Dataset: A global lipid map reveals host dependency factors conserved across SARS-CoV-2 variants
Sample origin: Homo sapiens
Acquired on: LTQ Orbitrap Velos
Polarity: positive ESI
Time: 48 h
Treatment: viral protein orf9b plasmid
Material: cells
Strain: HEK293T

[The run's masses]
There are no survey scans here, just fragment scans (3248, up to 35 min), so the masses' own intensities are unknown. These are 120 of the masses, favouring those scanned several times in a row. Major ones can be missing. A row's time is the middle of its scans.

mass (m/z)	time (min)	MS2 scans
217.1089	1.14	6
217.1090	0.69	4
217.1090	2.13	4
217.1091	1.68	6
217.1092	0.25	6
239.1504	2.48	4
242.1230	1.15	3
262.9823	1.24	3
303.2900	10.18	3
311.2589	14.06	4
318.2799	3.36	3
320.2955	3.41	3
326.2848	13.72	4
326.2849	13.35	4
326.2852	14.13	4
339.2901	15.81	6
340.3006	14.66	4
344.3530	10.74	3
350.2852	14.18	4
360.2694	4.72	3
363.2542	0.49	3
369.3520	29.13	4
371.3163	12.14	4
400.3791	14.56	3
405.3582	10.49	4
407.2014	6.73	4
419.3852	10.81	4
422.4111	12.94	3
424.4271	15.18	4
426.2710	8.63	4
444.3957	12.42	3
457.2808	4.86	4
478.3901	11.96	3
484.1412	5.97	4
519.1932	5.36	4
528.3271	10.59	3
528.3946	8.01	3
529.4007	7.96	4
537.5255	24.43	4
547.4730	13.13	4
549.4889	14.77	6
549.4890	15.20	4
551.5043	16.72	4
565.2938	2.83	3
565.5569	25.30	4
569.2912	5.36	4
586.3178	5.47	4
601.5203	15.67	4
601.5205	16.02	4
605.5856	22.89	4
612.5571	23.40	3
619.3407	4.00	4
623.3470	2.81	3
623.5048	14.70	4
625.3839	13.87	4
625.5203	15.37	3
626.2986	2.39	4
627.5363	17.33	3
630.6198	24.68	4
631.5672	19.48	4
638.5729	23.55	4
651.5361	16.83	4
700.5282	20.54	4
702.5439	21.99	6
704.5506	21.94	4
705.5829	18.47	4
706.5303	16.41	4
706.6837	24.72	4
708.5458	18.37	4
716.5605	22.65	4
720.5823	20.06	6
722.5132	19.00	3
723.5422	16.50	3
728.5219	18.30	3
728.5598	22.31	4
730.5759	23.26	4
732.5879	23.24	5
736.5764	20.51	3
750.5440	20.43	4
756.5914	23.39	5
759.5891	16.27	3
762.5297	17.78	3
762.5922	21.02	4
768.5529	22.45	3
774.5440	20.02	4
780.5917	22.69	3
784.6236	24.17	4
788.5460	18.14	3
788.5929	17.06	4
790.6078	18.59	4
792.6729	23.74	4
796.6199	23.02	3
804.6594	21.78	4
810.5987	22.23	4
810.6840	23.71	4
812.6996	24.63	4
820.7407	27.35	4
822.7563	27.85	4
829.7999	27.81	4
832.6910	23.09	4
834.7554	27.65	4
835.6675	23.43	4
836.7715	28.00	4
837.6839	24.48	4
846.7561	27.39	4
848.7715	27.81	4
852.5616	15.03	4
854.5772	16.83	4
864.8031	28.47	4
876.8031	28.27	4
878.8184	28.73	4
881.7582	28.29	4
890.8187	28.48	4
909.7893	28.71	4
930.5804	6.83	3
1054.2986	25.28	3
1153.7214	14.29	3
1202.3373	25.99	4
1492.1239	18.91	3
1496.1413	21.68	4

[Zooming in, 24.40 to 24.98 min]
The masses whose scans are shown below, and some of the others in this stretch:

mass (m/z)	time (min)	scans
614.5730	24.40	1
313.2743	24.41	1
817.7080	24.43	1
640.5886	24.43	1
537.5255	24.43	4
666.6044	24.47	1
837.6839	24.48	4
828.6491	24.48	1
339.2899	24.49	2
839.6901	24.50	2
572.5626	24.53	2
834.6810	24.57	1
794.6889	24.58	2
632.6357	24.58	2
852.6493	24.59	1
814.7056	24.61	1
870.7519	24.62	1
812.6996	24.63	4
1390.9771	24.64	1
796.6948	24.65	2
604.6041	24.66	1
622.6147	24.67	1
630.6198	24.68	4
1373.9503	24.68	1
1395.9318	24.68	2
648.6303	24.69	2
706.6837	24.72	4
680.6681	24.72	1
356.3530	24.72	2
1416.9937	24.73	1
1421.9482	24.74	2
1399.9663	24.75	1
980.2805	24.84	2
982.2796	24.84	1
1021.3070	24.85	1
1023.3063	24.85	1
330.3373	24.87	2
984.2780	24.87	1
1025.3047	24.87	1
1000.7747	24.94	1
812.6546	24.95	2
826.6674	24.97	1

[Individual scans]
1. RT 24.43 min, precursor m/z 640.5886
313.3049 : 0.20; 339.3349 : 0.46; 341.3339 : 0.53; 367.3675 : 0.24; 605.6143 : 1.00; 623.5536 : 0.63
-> Ion formula probably C39H78NO5+. Much of the strong signal is not assigned to this ion.

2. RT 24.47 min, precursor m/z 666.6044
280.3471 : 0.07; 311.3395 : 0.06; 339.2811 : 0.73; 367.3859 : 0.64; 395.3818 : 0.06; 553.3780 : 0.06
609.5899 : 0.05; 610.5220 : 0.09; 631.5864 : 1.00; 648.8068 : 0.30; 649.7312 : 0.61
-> Ion formula probably C41H80NO5+. This scan alone may not settle the call. Much of the strong signal is not assigned to this ion.

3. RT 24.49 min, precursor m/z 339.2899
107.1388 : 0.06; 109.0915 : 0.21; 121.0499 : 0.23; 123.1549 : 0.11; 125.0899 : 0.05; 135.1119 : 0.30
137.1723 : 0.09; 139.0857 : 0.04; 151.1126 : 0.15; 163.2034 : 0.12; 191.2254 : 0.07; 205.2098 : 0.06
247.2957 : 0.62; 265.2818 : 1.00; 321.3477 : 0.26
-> The ion is C21H39O3+. This scan alone may not settle the call. Much of the strong signal is not assigned to this ion.

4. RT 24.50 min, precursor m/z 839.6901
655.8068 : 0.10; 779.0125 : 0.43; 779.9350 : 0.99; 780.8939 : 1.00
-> Ion formula probably C47H95N2NaO6P+. The selected precursor is its M+2 isotope peak.

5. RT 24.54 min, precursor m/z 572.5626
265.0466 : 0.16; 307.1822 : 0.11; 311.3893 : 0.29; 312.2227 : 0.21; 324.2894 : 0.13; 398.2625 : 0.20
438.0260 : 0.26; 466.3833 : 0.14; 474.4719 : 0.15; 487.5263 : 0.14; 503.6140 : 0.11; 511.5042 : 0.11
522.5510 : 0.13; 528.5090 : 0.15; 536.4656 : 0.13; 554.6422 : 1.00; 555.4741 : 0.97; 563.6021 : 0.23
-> Ion formula probably C35H74NO4+. This scan alone may not settle the call.

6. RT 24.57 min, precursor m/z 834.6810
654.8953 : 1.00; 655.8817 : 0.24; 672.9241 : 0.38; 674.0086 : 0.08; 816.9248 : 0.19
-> The ion is C48H93NNaO8+. Another ion of the same compound would help confirm this.

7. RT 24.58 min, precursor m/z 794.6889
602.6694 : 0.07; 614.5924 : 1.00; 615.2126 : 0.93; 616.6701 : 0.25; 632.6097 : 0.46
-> The ion is C48H92NO7+. This scan alone may not settle the call.

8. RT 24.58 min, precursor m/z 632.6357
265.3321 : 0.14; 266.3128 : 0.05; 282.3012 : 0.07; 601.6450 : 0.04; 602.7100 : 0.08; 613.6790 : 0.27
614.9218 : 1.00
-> Likely inorganic or metal-containing ion.

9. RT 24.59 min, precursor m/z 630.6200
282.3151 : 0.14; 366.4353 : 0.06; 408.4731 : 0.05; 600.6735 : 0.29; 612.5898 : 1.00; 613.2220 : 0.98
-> Ion formula probably C42H80NO2+. This scan alone may not settle the call. Much of the strong signal is not assigned to this ion.

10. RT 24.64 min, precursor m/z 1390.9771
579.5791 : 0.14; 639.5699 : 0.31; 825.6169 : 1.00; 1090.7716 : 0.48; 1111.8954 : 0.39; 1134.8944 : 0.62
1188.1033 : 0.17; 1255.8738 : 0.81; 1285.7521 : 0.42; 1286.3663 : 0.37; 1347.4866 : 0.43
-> Ion formula probably C75H142NO17P2+.

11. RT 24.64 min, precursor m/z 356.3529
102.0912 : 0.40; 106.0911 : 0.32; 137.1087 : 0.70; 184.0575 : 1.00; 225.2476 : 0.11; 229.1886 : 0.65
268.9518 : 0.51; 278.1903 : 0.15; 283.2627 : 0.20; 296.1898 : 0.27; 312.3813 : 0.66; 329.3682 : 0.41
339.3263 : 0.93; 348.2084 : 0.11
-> The ion is C22H46NO2+. Much of the strong signal is not assigned to this ion.

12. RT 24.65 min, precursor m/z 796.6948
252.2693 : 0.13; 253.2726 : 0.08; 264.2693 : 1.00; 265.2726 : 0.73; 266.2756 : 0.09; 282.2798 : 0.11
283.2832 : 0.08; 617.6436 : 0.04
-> Probably HexCer 42:1;O2, C48H93NO8, as [M+H-H2O]+. The selected precursor is its M+2 isotope peak.

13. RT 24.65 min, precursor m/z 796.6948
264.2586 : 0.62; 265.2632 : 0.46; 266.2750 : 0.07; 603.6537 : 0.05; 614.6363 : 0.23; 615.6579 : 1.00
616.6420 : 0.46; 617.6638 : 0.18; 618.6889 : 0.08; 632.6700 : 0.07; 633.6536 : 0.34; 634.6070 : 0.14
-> Ion formula probably C48H92NO7+. The selected precursor is its M+2 isotope peak.

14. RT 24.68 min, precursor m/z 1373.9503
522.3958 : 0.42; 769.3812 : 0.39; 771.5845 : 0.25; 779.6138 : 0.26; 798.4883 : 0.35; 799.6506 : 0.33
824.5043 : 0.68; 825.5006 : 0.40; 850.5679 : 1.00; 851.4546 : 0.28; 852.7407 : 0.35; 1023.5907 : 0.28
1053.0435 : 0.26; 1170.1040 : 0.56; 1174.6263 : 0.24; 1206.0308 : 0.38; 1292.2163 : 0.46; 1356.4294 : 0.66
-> Ion formula probably C75H139O17P2+. Another ion of the same compound would help confirm this.

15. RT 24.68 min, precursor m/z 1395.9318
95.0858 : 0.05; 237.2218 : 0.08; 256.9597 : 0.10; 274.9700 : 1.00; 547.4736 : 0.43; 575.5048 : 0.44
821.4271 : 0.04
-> Ion C75H138NaO17P2+, likely [M+Na]+ of C75H138O17P2; structure open. Class: Glycerophospholipids.
Peak assignments:
m/z 95.0858 C7H11+
m/z 237.2218 C16H29O+
m/z 256.9597 C3H8NaO8P2+
m/z 274.9700 C3H10NaO9P2+

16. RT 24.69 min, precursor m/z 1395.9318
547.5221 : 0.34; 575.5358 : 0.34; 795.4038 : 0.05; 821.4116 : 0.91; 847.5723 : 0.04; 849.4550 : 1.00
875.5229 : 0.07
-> Ion formula probably C75H138NaO17P2+. This scan alone may not settle the call. Much of the strong signal is not assigned to this ion.

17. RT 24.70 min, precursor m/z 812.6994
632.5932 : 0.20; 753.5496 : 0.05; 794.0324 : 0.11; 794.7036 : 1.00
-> Ion formula probably C48H94NO8+. Much of the strong signal is not assigned to this ion.

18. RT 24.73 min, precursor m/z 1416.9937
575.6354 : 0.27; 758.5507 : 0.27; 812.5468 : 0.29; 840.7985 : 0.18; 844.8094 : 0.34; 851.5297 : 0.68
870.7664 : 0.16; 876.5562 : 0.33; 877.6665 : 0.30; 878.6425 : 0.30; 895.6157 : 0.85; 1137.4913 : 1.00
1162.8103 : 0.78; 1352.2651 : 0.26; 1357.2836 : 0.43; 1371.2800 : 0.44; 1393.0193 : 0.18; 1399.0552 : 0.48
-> Ion formula probably C77H144NO17P2+.

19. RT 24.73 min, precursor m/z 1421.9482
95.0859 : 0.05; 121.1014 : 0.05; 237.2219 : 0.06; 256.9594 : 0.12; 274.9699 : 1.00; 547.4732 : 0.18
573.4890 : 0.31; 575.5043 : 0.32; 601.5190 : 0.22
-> A weak lead: CL 68:5, C77H140O17P2, [M+Na]+. Another ion of the same compound would help confirm this.
Peak assignments:
m/z 95.0859 C7H11+
m/z 121.1014 C9H13+
m/z 237.2219 C16H29O+
m/z 256.9594 C3H8NaO8P2+
m/z 274.9699 C3H10NaO9P2+

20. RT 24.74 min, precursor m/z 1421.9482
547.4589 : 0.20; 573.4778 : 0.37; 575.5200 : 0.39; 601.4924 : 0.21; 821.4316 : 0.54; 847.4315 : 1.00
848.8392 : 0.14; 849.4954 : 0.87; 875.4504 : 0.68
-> Ion formula probably C77H140NaO17P2+. Another ion of the same compound would help confirm this. Much of the strong signal is not assigned to this ion.

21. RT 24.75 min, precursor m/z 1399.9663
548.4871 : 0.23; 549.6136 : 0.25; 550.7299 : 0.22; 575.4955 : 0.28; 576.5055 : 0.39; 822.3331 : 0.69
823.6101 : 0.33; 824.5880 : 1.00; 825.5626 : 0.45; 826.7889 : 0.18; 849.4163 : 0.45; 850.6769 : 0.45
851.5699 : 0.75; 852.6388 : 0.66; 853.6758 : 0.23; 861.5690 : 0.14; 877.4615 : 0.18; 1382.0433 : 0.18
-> Appears at about the same time as scan 19, and the two masses fit one molecule, C77H140O17P2, as [M+Na]+ there and [M+H]+ here. So this ion is probably C77H141O17P2+.

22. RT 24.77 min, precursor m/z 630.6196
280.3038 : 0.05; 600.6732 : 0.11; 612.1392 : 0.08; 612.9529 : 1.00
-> The ion is C42H80NO2+. This scan alone may not settle the call. Much of the strong signal is not assigned to this ion.

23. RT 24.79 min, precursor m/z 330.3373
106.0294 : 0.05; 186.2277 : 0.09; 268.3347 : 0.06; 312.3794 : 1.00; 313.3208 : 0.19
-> Ion formula probably C20H44NO2+. Much of the strong signal is not assigned to this ion.

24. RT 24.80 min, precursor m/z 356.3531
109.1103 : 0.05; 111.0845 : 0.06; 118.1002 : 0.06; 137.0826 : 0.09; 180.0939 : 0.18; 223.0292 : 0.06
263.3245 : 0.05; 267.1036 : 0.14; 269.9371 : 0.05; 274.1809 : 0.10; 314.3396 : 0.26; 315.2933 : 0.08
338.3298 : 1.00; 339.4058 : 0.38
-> Ion formula probably C22H46NO2+. Much of the strong signal is not assigned to this ion.

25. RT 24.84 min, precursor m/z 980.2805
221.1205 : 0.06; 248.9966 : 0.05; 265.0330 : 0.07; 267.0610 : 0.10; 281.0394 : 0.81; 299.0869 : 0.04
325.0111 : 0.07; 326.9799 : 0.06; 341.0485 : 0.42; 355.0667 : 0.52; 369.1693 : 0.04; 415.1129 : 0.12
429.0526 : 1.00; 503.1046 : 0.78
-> Likely siloxane background ion. This scan alone may not settle the call.

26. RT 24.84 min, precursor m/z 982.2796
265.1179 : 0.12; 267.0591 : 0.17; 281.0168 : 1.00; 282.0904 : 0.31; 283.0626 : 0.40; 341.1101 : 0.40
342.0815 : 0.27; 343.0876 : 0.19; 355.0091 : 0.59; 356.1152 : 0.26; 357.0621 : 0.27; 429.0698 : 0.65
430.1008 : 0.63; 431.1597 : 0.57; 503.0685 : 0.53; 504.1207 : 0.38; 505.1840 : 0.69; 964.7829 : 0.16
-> Likely siloxane background ion. This scan alone may not settle the call.

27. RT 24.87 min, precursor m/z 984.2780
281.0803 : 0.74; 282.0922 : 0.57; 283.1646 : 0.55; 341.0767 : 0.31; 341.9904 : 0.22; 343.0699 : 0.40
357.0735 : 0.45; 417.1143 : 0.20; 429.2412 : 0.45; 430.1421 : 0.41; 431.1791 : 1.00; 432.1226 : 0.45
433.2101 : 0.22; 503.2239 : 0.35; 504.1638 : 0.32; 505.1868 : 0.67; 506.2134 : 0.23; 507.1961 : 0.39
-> Likely siloxane background ion. This scan alone may not settle the call.

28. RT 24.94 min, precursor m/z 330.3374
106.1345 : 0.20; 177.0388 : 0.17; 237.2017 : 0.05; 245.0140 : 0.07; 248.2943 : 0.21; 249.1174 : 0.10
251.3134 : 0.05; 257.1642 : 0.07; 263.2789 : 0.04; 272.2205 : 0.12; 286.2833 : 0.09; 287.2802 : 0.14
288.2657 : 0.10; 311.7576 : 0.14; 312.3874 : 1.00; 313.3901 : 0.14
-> Ion formula probably C20H44NO2+. Possibly formed in the source. Much of the strong signal is not assigned to this ion.

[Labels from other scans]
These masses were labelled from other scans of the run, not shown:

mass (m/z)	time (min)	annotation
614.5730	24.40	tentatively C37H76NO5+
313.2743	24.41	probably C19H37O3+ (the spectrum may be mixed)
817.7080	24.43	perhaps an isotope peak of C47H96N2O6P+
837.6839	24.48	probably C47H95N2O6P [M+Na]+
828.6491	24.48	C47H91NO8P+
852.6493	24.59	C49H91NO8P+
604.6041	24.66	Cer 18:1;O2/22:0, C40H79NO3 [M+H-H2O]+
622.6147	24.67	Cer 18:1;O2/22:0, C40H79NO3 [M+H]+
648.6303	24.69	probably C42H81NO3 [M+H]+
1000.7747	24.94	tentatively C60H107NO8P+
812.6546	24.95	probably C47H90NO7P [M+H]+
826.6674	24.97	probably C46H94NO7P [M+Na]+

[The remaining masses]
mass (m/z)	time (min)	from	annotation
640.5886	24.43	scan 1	tentatively C39H78NO5+ (the spectrum may be mixed)
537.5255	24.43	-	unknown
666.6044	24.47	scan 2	tentatively C41H80NO5+ (the spectrum may be mixed)
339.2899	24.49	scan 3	probably C21H39O3+ (the spectrum may be mixed)
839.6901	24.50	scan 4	perhaps an isotope peak of C47H95N2NaO6P+
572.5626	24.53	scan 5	tentatively C35H74NO4+
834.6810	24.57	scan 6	probably C48H93NNaO8+
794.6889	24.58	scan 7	probably C48H92NO7+
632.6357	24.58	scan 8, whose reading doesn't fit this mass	unknown
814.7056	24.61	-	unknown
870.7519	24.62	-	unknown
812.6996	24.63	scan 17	tentatively C48H94NO8+ (the spectrum may be mixed)
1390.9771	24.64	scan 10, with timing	probably [M+NH4]+ of the molecule that gives 1395.9318 (C75H138O17P2)
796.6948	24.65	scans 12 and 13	perhaps an isotope peak of C48H92NO7+
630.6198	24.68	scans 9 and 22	tentatively C42H80NO2+ (the spectrum may be mixed)
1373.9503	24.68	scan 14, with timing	probably [M+H]+ of the molecule that gives 1395.9318 (C75H138O17P2)
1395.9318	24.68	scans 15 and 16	probably C75H138O17P2 [M+Na]+
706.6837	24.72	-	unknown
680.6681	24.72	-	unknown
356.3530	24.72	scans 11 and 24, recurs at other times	probably C22H46NO2+ (the spectrum may be mixed) (perhaps background, or a peak's tail)
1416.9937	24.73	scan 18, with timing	probably [M+NH4]+ of the molecule that gives 1421.9482 (tentatively CL 68:5)
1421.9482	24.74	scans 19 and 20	tentatively CL 68:5, C77H140O17P2 [M+Na]+
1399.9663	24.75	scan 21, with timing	probably [M+H]+ of the molecule that gives 1421.9482 (tentatively CL 68:5)
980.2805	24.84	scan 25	probably a siloxane background ion
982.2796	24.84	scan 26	probably a siloxane background ion
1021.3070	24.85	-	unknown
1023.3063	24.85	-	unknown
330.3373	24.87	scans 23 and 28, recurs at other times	tentatively C20H44NO2+ (the spectrum may be mixed) (perhaps background, or a peak's tail)
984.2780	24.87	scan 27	probably a siloxane background ion
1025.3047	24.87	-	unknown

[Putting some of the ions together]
- At 24.68 min, 3 masses probably come from one molecule, C75H138O17P2: 1395.9318 [M+Na]+, 1373.9503 [M+H]+ and 1390.9771 [M+NH4]+.
- At 24.74 min, 3 masses probably come from one molecule, tentatively CL 68:5 (C77H140O17P2): 1421.9482 [M+Na]+, 1399.9663 [M+H]+ and 1416.9937 [M+NH4]+.